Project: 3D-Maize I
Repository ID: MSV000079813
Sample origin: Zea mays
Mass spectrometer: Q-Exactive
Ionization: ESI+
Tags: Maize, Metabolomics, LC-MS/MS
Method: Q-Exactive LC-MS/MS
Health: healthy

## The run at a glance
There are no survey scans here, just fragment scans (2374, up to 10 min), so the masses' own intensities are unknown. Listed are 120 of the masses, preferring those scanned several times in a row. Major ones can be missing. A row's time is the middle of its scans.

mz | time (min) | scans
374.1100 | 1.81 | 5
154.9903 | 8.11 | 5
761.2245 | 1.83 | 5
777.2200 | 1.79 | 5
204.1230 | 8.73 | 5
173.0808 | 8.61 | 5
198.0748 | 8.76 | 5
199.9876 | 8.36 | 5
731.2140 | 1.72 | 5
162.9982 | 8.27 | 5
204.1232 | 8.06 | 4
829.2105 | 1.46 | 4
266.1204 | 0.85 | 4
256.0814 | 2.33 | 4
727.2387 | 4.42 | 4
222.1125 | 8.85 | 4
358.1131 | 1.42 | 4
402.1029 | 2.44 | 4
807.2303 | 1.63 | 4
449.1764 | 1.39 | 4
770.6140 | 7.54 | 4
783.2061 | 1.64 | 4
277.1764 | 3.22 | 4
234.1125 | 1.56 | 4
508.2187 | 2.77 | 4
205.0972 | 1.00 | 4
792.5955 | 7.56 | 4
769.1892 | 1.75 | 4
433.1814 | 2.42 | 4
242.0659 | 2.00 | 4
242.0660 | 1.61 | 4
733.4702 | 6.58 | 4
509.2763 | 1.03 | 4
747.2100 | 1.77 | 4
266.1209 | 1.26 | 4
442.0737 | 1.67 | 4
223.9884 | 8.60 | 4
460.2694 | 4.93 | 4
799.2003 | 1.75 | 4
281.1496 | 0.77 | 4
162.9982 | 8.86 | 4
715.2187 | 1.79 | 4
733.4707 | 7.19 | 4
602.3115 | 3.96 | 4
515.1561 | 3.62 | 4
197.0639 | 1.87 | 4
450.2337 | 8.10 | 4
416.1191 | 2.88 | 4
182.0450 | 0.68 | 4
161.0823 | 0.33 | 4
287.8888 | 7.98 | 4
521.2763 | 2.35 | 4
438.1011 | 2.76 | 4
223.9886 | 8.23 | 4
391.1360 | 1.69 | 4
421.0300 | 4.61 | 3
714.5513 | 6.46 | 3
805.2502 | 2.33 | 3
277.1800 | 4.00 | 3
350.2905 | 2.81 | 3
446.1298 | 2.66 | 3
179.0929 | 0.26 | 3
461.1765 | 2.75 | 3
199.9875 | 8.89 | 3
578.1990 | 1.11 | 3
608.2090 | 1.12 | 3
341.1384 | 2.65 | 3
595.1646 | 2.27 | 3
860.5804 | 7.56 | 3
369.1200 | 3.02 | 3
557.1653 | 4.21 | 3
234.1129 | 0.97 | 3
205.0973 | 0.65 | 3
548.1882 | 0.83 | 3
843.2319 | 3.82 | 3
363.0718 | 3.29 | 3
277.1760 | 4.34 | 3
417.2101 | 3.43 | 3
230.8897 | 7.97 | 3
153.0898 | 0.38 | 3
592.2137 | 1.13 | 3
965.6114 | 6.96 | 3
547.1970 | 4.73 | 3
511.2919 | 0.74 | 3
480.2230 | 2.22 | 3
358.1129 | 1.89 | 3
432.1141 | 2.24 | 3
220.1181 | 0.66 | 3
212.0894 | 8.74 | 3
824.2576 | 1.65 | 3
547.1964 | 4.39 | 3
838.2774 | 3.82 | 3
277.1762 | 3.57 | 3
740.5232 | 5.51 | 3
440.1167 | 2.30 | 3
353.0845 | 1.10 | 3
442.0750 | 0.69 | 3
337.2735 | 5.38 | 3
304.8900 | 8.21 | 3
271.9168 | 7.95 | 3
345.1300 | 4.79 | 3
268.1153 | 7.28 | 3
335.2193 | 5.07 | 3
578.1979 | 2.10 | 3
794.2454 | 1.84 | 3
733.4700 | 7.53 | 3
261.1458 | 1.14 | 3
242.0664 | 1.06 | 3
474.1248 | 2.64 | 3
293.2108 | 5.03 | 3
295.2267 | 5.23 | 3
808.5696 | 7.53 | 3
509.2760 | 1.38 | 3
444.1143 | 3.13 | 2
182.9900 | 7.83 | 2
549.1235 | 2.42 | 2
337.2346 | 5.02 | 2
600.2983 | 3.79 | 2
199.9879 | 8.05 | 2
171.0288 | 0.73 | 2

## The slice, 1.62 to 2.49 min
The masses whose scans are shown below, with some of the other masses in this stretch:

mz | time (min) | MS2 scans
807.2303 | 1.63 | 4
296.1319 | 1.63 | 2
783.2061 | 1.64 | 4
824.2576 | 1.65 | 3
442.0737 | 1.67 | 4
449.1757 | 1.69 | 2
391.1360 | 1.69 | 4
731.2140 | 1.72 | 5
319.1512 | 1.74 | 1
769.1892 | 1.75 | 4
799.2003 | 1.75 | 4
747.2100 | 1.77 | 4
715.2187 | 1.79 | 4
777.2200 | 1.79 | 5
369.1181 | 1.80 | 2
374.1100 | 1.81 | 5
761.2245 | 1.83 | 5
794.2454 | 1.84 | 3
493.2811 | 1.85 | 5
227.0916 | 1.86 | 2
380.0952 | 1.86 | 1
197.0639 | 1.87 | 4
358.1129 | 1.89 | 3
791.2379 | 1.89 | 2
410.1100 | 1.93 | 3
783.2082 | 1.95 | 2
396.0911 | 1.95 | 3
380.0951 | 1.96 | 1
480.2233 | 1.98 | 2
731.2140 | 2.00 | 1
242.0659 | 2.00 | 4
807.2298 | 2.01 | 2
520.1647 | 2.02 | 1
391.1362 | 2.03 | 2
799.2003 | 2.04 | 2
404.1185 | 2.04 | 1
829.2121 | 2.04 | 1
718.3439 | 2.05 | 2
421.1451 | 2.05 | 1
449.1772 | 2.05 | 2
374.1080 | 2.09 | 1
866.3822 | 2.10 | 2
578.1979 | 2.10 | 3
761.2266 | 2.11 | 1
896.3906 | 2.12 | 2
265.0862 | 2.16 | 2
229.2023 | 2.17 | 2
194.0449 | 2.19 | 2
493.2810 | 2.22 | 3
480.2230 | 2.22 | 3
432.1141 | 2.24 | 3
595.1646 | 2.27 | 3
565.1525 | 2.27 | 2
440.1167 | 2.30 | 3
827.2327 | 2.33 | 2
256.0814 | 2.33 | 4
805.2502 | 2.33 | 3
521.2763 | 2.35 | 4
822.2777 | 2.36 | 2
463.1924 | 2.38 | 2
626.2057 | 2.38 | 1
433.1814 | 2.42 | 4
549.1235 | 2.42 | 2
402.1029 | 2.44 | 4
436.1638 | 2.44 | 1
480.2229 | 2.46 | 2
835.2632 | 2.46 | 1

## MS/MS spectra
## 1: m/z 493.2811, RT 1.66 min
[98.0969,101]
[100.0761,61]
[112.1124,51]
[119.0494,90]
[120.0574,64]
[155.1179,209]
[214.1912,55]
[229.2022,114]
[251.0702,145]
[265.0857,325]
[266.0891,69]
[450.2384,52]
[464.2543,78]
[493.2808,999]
[M+H]+ of C28H36N4O4; a weak lead is O=C1C2c3cc(ccc3OC2c2ccc(O)cc2)C2CC(O)=NCCCN1CCCCNCCCN2 or something close to it. Estimated probability 0.52. Class: 2-arylbenzofuran flavonoids.
Possible structures for C28H36N4O4 [M+H]+ (probability):
  O=C1C2c3cc(ccc3OC2c2ccc(O)cc2)C2CC(O)=NCCCN1CCCCNCCCN2 35%
  O=C1CC2NCCCNCCCCN(CCCN1)C(=O)C=Cc1ccc(O)c(c1)Oc1ccc2cc1 12%
  O=C1CC2NCCCNCCCCN(CCCN1)C(=O)C1c3c(cccc32)OC1c1ccc(O)cc1 11%
  O=C1CC2NCCCCNCCCN(CCCN1)C(=O)C1c3cc2ccc3OC1c1ccc(O)cc1 6%
  other 36%
Peaks:
  98.0969 C6H12N+
  100.0761 C5H10NO+
  112.1124 C7H14N+
  119.0494 C8H7O+
  120.0574 C8H8O+•
  155.1179 C8H15N2O+
  214.1912 C11H24N3O+
  229.2022 C11H25N4O+
  251.0702 C16H11O3+
  265.0857 C17H13O3+
  450.2384 C26H32N3O4+ (loss of C2H5N)
  464.2543 C27H34N3O4+ (loss of CH3N)
  493.2808 C28H37N4O4+ precursor

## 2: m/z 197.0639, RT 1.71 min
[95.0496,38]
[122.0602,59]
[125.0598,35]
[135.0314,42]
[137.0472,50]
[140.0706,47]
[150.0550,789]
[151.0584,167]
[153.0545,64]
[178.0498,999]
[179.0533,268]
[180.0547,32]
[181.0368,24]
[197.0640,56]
[M+H]+ of C9H9NO4; best candidate, uncertain: 2-Hydroxy-7-methoxy-2H-1,4-benzoxazin-3(4H)-one, COc1ccc2c(c1)OC(O)C(=O)N2. The selected precursor is its M+1 isotope peak. Estimated probability 0.51.

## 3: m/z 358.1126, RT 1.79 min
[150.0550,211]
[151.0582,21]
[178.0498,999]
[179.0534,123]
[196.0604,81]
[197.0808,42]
[M+H]+ of C15H19NO9; probably HMBOA + O-Hex, COc1ccc2c(c1)OC(OC1OC(CO)C(O)C(O)C1O)C(=O)N2 or a near isomer. Estimated probability 0.75.
Peaks:
  150.0550 C8H8NO2+
  178.0498 C9H8NO3+
  196.0604 C9H10NO4+
  197.0808 C10H13O4+

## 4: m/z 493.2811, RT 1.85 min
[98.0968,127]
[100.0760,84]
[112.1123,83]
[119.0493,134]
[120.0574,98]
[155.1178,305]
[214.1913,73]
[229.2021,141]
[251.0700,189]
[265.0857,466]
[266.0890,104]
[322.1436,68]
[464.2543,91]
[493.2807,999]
[M+H]+ of C28H36N4O4; a weak lead is O=C1C2c3cc(ccc3OC2c2ccc(O)cc2)C2CC(O)=NCCCN1CCCCNCCCN2 or something close to it. Estimated probability 0.52. Class: 2-arylbenzofuran flavonoids.
Possible structures for C28H36N4O4 [M+H]+ (probability):
  O=C1C2c3cc(ccc3OC2c2ccc(O)cc2)C2CC(O)=NCCCN1CCCCNCCCN2 35%
  O=C1CC2NCCCNCCCCN(CCCN1)C(=O)C=Cc1ccc(O)c(c1)Oc1ccc2cc1 12%
  O=C1CC2NCCCNCCCCN(CCCN1)C(=O)C1c3c(cccc32)OC1c1ccc(O)cc1 11%
  O=C1CC2NCCCCNCCCN(CCCN1)C(=O)C1c3cc2ccc3OC1c1ccc(O)cc1 6%
  other 36%
Peaks:
  98.0968 C6H12N+
  100.0760 C5H10NO+
  112.1123 C7H14N+
  119.0493 C8H7O+
  120.0574 C8H8O+•
  155.1178 C8H15N2O+
  214.1913 C11H24N3O+
  229.2021 C11H25N4O+
  251.0700 C16H11O3+
  265.0857 C17H13O3+
  322.1436 C20H20NO3+
  464.2543 C27H34N3O4+ (loss of CH3N)
  493.2807 C28H37N4O4+ precursor

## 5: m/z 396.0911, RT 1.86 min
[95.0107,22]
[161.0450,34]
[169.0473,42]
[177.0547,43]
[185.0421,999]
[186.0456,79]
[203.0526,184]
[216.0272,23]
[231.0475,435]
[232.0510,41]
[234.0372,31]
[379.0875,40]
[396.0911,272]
[M+Na]+ of C15H19NO10; probably DIMBOA + O-Hex, COc1ccc2c(c1)OC(OC1OC(CO)C(O)C(O)C1O)C(=O)N2O or a near isomer. Estimated probability 0.85.
Peaks:
  169.0473 C6H10NaO4+
  177.0547 C10H9O3+
  185.0421 C6H10NaO5+
  203.0526 C6H12NaO6+
  231.0475 C7H12NaO7+
  396.0911 C15H19NNaO10+ precursor

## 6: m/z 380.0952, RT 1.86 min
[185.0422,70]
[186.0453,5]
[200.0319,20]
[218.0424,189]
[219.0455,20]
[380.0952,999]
[M+Na]+ of C15H19NO9; probably HMBOA + O-Hex, COc1ccc2c(c1)OC(OC1OC(CO)C(O)C(O)C1O)C(=O)N2 or a near isomer. Estimated probability 0.70.
Peaks:
  185.0422 C6H10NaO5+
  200.0319 C9H7NNaO3+
  218.0424 C9H9NNaO4+
  380.0952 C15H19NNaO9+ precursor

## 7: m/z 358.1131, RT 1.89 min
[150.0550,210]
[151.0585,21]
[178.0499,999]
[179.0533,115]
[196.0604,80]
[M+H]+ of C15H19NO9; probably HMBOA + O-Hex, COc1ccc2c(c1)OC(OC1OC(CO)C(O)C(O)C1O)C(=O)N2 or a near isomer. Estimated probability 0.75.
Peaks:
  150.0550 C8H8NO2+
  178.0499 C9H8NO3+
  196.0604 C9H10NO4+

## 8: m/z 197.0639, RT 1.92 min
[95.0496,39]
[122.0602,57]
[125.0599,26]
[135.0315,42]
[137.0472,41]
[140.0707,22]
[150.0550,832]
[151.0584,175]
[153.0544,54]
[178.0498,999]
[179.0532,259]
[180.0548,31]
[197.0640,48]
[M+H]+ of C9H9NO4; best candidate, uncertain: 2-Hydroxy-7-methoxy-2H-1,4-benzoxazin-3(4H)-one, COc1ccc2c(c1)OC(O)C(=O)N2. The selected precursor is its M+1 isotope peak. Estimated probability 0.51.

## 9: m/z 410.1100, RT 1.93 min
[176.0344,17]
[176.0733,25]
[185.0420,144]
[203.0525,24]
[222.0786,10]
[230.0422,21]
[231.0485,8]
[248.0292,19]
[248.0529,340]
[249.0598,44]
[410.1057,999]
Candidate ion formulas, none certain: C13H27NNaO8P2+ 0.15.

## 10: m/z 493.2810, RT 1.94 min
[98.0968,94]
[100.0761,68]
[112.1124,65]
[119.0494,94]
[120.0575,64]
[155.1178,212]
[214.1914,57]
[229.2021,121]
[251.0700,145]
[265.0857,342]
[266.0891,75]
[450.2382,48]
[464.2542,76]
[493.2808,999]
[M+H]+ of C28H36N4O4; a weak lead is O=C1C2c3cc(ccc3OC2c2ccc(O)cc2)C2CC(O)=NCCCN1CCCCNCCCN2 or something close to it. Estimated probability 0.52. Class: 2-arylbenzofuran flavonoids.
Possible structures for C28H36N4O4 [M+H]+ (probability):
  O=C1C2c3cc(ccc3OC2c2ccc(O)cc2)C2CC(O)=NCCCN1CCCCNCCCN2 35%
  O=C1CC2NCCCNCCCCN(CCCN1)C(=O)C=Cc1ccc(O)c(c1)Oc1ccc2cc1 12%
  O=C1CC2NCCCNCCCCN(CCCN1)C(=O)C1c3c(cccc32)OC1c1ccc(O)cc1 11%
  O=C1CC2NCCCCNCCCN(CCCN1)C(=O)C1c3cc2ccc3OC1c1ccc(O)cc1 6%
  other 36%
Peaks:
  98.0968 C6H12N+
  100.0761 C5H10NO+
  112.1124 C7H14N+
  119.0494 C8H7O+
  120.0575 C8H8O+•
  155.1178 C8H15N2O+
  214.1914 C11H24N3O+
  229.2021 C11H25N4O+
  251.0700 C16H11O3+
  265.0857 C17H13O3+
  450.2382 C26H32N3O4+ (loss of C2H5N)
  464.2542 C27H34N3O4+ (loss of CH3N)
  493.2808 C28H37N4O4+ precursor

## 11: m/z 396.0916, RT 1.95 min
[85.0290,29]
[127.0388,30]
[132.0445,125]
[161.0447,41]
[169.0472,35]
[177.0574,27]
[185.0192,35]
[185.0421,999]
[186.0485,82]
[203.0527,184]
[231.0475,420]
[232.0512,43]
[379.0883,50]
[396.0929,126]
[M+Na]+ of C15H19NO10; probably DIMBOA + O-Hex, COc1ccc2c(c1)OC(OC1OC(CO)C(O)C(O)C1O)C(=O)N2O or a near isomer. Estimated probability 0.84.
Peaks:
  132.0445 C8H6NO+
  161.0447 C6H9O5+
  185.0421 C6H10NaO5+
  203.0527 C6H12NaO6+
  231.0475 C7H12NaO7+
  396.0929 C15H19NNaO10+ precursor

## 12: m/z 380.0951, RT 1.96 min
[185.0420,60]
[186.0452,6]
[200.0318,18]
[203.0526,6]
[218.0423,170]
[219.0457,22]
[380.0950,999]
[M+Na]+ of C15H19NO9; probably HMBOA + O-Hex, COc1ccc2c(c1)OC(OC1OC(CO)C(O)C(O)C1O)C(=O)N2 or a near isomer. Estimated probability 0.70.
Peaks:
  185.0420 C6H10NaO5+
  200.0318 C9H7NNaO3+
  218.0423 C9H9NNaO4+
  380.0950 C15H19NNaO9+ precursor

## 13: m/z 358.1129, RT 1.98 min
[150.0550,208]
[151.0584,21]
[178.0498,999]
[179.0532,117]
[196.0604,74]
[M+H]+ of C15H19NO9; probably HMBOA + O-Hex, COc1ccc2c(c1)OC(OC1OC(CO)C(O)C(O)C1O)C(=O)N2 or a near isomer. Estimated probability 0.75.
Peaks:
  150.0550 C8H8NO2+
  178.0498 C9H8NO3+
  196.0604 C9H10NO4+

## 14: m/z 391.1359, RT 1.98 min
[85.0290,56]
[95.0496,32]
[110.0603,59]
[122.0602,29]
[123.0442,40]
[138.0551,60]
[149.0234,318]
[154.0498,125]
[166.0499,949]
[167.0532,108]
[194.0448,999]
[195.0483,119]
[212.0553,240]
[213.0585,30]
[M+NH4]+ of C15H19NO10; probably DIMBOA + O-Hex, COc1ccc2c(c1)OC(OC1OC(CO)C(O)C(O)C1O)C(=O)N2O or a near isomer. Estimated probability 0.90. Class: Organooxygen compounds.
Peaks:
  85.0290 C4H5O2+
  110.0603 C6H8NO+
  123.0442 C7H7O2+
  138.0551 C7H8NO2+
  149.0234 C8H5O3+
  154.0498 C7H8NO3+
  166.0499 C8H8NO3+
  194.0448 C9H8NO4+
  212.0553 C9H10NO5+

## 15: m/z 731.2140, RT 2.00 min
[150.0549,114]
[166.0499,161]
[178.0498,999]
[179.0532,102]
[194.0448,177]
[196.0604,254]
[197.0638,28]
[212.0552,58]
Candidate ion formulas, none certain: C31H43N2O14S2+ 0.09.

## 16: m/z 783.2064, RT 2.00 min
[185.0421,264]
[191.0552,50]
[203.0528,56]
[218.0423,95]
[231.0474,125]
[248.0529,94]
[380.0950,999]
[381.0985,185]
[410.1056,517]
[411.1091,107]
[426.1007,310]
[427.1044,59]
Tentative composition C31H40N2NaO20+. Another ion of the same compound would help confirm this. Estimated probability 0.71.
Peaks:
  185.0421 C6H10NaO5+
  191.0552 C7H11O6+
  203.0528 C6H12NaO6+
  218.0423 C9H9NNaO4+
  248.0529 C10H11NNaO5+
  380.0950 C15H19NNaO9+
  410.1056 C16H21NNaO10+
  426.1007 C16H21NNaO11+

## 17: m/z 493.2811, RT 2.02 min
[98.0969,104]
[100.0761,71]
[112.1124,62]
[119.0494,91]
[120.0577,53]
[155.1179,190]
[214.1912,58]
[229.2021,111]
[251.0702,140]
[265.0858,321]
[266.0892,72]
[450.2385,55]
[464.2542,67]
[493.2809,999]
[M+H]+ of C28H36N4O4; a weak lead is O=C1C2c3cc(ccc3OC2c2ccc(O)cc2)C2CC(O)=NCCCN1CCCCNCCCN2 or something close to it. Estimated probability 0.52. Class: 2-arylbenzofuran flavonoids.
Possible structures for C28H36N4O4 [M+H]+ (probability):
  O=C1C2c3cc(ccc3OC2c2ccc(O)cc2)C2CC(O)=NCCCN1CCCCNCCCN2 35%
  O=C1CC2NCCCNCCCCN(CCCN1)C(=O)C=Cc1ccc(O)c(c1)Oc1ccc2cc1 12%
  O=C1CC2NCCCNCCCCN(CCCN1)C(=O)C1c3c(cccc32)OC1c1ccc(O)cc1 11%
  O=C1CC2NCCCCNCCCN(CCCN1)C(=O)C1c3cc2ccc3OC1c1ccc(O)cc1 6%
  other 36%
Peaks:
  98.0969 C6H12N+
  100.0761 C5H10NO+
  112.1124 C7H14N+
  119.0494 C8H7O+
  120.0577 C8H8O+•
  155.1179 C8H15N2O+
  214.1912 C11H24N3O+
  229.2021 C11H25N4O+
  251.0702 C16H11O3+
  265.0858 C17H13O3+
  450.2385 C26H32N3O4+ (loss of C2H5N)
  464.2542 C27H34N3O4+ (loss of CH3N)
  493.2809 C28H37N4O4+ precursor

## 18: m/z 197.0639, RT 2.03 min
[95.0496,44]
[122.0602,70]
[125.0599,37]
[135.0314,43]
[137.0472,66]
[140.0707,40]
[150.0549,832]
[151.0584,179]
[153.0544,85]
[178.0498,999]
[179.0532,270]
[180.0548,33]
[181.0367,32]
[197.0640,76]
[M+H]+ of C9H9NO4; best candidate, uncertain: 2-Hydroxy-7-methoxy-2H-1,4-benzoxazin-3(4H)-one, COc1ccc2c(c1)OC(O)C(=O)N2. The selected precursor is its M+1 isotope peak. Estimated probability 0.51.

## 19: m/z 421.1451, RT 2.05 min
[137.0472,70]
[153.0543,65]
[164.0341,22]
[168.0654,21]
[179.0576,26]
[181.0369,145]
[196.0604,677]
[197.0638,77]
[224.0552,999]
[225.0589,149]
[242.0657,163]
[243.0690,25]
[M+NH4]+ of C16H21NO11; probably COc1ccc2c(c1OC)OC(OC1OC(CO)C(O)C(O)C1O)C(=O)N2O or a near isomer. Estimated probability 0.72. Class: Organooxygen compounds.
Peaks:
  153.0543 C8H9O3+
  181.0369 C8H7NO4+•
  196.0604 C9H10NO4+
  224.0552 C10H10NO5+
  242.0657 C10H12NO6+

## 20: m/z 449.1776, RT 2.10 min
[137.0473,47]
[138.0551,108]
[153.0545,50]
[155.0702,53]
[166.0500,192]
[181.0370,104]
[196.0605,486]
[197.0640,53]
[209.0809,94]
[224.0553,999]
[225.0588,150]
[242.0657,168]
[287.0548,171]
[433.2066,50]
Tentative composition C18H29N2O11+. A better scan would help confirm this. Estimated probability 0.71.
Peaks:
  138.0551 C7H8NO2+
  153.0545 C8H9O3+
  155.0702 C8H11O3+
  166.0500 C8H8NO3+
  181.0370 C8H7NO4+•
  196.0605 C9H10NO4+
  209.0809 C11H13O4+
  224.0553 C10H10NO5+
  242.0657 C10H12NO6+
  287.0548 C15H11O6+

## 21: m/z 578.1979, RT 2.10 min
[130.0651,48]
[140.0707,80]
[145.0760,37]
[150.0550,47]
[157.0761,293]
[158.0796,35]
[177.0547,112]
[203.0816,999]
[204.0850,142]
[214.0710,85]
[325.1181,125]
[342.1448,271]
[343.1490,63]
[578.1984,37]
By mass alone: 157.0761 C10H9N2+. Candidate ion formulas, none certain: C22H38NNaO13P+ 0.15.

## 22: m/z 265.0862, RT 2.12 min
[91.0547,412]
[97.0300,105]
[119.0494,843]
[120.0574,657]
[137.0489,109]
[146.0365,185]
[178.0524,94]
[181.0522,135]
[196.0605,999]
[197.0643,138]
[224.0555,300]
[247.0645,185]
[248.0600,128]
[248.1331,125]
Composition C17H13O3+; not identified further. A better scan would help confirm this.

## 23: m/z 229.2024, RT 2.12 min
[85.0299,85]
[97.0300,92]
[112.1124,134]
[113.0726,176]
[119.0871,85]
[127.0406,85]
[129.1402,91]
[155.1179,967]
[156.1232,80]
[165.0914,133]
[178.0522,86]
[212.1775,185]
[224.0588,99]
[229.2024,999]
Tentative composition C11H25N4O+. Estimated probability 0.69.
Possible structures for C11H24N4O [M+H]+ (probability):
  N-(3-aminopropyl)-N'-(3-isocyanatopropyl)butane-1,4-diamine, NCCCNCCCCNCCCN=C=O 10%
  O=C1NCCCNCCCCNCCCN1 (in silico) 3%
  other 87%
Peaks:
  112.1124 C7H14N+
  155.1179 C8H15N2O+ (loss of C3H10N2)
  229.2024 C11H25N4O+ precursor

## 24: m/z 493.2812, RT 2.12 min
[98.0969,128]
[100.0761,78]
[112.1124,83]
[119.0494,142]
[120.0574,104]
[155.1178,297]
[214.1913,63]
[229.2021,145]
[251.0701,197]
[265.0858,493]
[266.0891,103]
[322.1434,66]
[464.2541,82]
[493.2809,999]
[M+H]+ of C28H36N4O4; a weak lead is O=C1C2c3cc(ccc3OC2c2ccc(O)cc2)C2CC(O)=NCCCN1CCCCNCCCN2 or something close to it. Estimated probability 0.52. Class: 2-arylbenzofuran flavonoids.
Possible structures for C28H36N4O4 [M+H]+ (probability):
  O=C1C2c3cc(ccc3OC2c2ccc(O)cc2)C2CC(O)=NCCCN1CCCCNCCCN2 35%
  O=C1CC2NCCCNCCCCN(CCCN1)C(=O)C=Cc1ccc(O)c(c1)Oc1ccc2cc1 12%
  O=C1CC2NCCCNCCCCN(CCCN1)C(=O)C1c3c(cccc32)OC1c1ccc(O)cc1 11%
  O=C1CC2NCCCCNCCCN(CCCN1)C(=O)C1c3cc2ccc3OC1c1ccc(O)cc1 6%
  other 36%
Peaks:
  98.0969 C6H12N+
  100.0761 C5H10NO+
  112.1124 C7H14N+
  119.0494 C8H7O+
  120.0574 C8H8O+•
  155.1178 C8H15N2O+
  214.1913 C11H24N3O+
  229.2021 C11H25N4O+
  251.0701 C16H11O3+
  265.0858 C17H13O3+
  464.2541 C27H34N3O4+ (loss of CH3N)
  493.2809 C28H37N4O4+ precursor

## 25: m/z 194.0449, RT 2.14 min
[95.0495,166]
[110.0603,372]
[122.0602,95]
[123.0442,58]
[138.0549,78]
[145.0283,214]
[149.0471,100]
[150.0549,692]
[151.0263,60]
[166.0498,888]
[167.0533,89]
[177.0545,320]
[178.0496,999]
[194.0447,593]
Composition C9H8NO4+; not identified further. Estimated probability 1.00.
Peaks:
  95.0495 C6H7O+ (loss of C3HNO3)
  110.0603 C6H8NO+ (loss of C3O3)
  122.0602 C7H8NO+ (loss of C2O3)
  123.0442 C7H7O2+ (loss of C2HNO2)
  138.0549 C7H8NO2+ (loss of C2O2)
  150.0549 C8H8NO2+ (loss of CO2)
  166.0498 C8H8NO3+ (loss of CO)
  194.0447 C9H8NO4+ precursor

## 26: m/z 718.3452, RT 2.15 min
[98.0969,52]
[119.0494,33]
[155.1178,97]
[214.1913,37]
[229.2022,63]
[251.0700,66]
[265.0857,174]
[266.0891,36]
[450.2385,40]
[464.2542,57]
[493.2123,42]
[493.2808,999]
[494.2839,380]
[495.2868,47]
By mass alone: 98.0969 C6H12N+.

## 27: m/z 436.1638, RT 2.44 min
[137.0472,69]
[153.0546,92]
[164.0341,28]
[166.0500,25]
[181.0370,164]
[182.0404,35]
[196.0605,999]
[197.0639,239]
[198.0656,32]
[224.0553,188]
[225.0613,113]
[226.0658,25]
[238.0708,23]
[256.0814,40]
Candidate ion formulas, none certain: C18H30NO9S+ 0.32.

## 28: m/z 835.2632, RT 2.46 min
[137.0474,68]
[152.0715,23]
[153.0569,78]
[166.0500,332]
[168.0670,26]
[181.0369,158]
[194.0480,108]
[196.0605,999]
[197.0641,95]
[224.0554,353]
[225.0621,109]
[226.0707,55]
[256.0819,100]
Tentative composition C34H47N2O22+. Another ion of the same compound would help confirm this. Estimated probability 0.69.
Peaks:
  166.0500 C8H8NO3+
  181.0369 C8H7NO4+•
  196.0605 C9H10NO4+
  224.0554 C10H10NO5+
  225.0621 C7H13O8+
  226.0707 C10H12NO5+
  256.0819 C11H14NO6+

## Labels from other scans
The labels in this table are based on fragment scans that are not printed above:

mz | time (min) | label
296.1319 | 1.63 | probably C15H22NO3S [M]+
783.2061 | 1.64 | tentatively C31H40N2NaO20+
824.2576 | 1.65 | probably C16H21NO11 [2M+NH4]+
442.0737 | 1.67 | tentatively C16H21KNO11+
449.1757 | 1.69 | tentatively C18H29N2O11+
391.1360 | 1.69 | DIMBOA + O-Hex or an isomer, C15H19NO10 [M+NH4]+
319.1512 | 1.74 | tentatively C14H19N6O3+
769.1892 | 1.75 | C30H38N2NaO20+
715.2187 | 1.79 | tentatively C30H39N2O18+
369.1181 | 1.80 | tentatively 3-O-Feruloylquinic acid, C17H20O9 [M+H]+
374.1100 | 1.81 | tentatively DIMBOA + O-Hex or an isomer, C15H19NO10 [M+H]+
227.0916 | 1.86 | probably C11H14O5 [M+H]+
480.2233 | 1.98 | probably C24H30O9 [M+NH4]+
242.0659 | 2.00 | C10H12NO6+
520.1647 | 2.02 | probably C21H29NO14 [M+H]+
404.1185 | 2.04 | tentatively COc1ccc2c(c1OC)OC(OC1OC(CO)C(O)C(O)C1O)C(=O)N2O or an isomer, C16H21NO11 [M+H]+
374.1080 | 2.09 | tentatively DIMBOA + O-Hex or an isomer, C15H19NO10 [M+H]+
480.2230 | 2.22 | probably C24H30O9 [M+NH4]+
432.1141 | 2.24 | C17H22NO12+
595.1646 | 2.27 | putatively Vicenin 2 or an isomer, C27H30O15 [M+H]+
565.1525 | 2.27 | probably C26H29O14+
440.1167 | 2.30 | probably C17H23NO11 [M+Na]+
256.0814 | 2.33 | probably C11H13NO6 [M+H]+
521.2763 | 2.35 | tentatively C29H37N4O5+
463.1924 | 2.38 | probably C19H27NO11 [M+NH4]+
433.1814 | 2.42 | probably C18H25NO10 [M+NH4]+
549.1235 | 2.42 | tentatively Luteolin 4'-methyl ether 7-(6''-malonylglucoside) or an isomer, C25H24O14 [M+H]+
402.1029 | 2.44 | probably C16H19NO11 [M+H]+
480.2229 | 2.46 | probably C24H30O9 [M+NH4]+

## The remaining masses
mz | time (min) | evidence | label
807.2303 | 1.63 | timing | probably [2M+H]+ of the molecule that gives 824.2576 (C16H21NO11)
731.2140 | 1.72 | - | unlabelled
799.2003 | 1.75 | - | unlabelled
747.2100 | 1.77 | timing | probably [2M+H]+ of the molecule that gives 391.1360 (DIMBOA + O-Hex or an isomer)
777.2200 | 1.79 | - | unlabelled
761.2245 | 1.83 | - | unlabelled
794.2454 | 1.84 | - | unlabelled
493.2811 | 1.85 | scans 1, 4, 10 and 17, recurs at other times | tentatively O=C1C2c3cc(ccc3OC2c2ccc(O)cc2)C2CC(O)=NCCCN1CCCCNCCCN2 or an isomer, C28H36N4O4 [M+H]+ (perhaps background, or a peak's tail)
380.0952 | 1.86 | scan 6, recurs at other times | likely HMBOA + O-Hex or an isomer, C15H19NO9 [M+Na]+ (perhaps background, or a peak's tail)
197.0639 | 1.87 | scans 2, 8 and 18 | perhaps an isotope peak of C9H10NO4+
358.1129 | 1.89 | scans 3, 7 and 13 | likely HMBOA + O-Hex or an isomer, C15H19NO9 [M+H]+
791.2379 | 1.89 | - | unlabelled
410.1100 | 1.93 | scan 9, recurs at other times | unlabelled (perhaps background, or a peak's tail)
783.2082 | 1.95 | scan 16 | tentatively C31H40N2NaO20+
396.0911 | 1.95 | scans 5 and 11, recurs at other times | likely DIMBOA + O-Hex or an isomer, C15H19NO10 [M+Na]+ (perhaps background, or a peak's tail)
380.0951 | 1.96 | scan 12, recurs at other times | likely HMBOA + O-Hex or an isomer, C15H19NO9 [M+Na]+ (perhaps background, or a peak's tail)
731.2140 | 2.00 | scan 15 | unlabelled
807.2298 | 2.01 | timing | probably [2M+H]+ of the molecule that gives 404.1185 (C16H21NO11)
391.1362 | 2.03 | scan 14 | likely DIMBOA + O-Hex or an isomer, C15H19NO10 [M+NH4]+
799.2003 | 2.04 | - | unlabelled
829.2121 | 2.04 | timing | probably [2M+Na]+ of the molecule that gives 404.1185 (C16H21NO11)
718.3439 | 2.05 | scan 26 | unlabelled
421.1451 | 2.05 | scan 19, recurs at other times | likely COc1ccc2c(c1OC)OC(OC1OC(CO)C(O)C(O)C1O)C(=O)N2O or an isomer, C16H21NO11 [M+NH4]+ (perhaps background, or a peak's tail)
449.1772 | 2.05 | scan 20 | tentatively C18H29N2O11+
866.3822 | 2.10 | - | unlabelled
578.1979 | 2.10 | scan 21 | unlabelled
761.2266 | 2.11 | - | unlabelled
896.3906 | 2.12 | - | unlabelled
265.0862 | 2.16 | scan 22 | probably C17H13O3+
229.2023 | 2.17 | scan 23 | tentatively C11H25N4O+
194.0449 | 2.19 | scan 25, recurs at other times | C9H8NO4+ (perhaps background, or a peak's tail)
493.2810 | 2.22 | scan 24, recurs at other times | tentatively O=C1C2c3cc(ccc3OC2c2ccc(O)cc2)C2CC(O)=NCCCN1CCCCNCCCN2 or an isomer, C28H36N4O4 [M+H]+ (perhaps background, or a peak's tail)
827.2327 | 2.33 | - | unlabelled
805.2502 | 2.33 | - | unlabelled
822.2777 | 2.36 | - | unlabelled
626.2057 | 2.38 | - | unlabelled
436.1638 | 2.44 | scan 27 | unlabelled
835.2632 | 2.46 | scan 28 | tentatively C34H47N2O22+

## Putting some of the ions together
- At 1.65 min, 2 masses probably come from one molecule, C16H21NO11: 824.2576 [2M+NH4]+ and 807.2303 [2M+H]+.
- At 1.69 min, 2 masses probably come from one molecule, DIMBOA + O-Hex or an isomer (C15H19NO10): 391.1360 [M+NH4]+ and 747.2100 [2M+H]+.
- At 2.04 min, 3 masses probably come from one molecule, tentatively COc1ccc2c(c1OC)OC(OC1OC(CO)C(O)C(O)C1O)C(=O)N2O or an isomer (C16H21NO11): 404.1185 [M+H]+, 807.2298 [2M+H]+ and 829.2121 [2M+Na]+.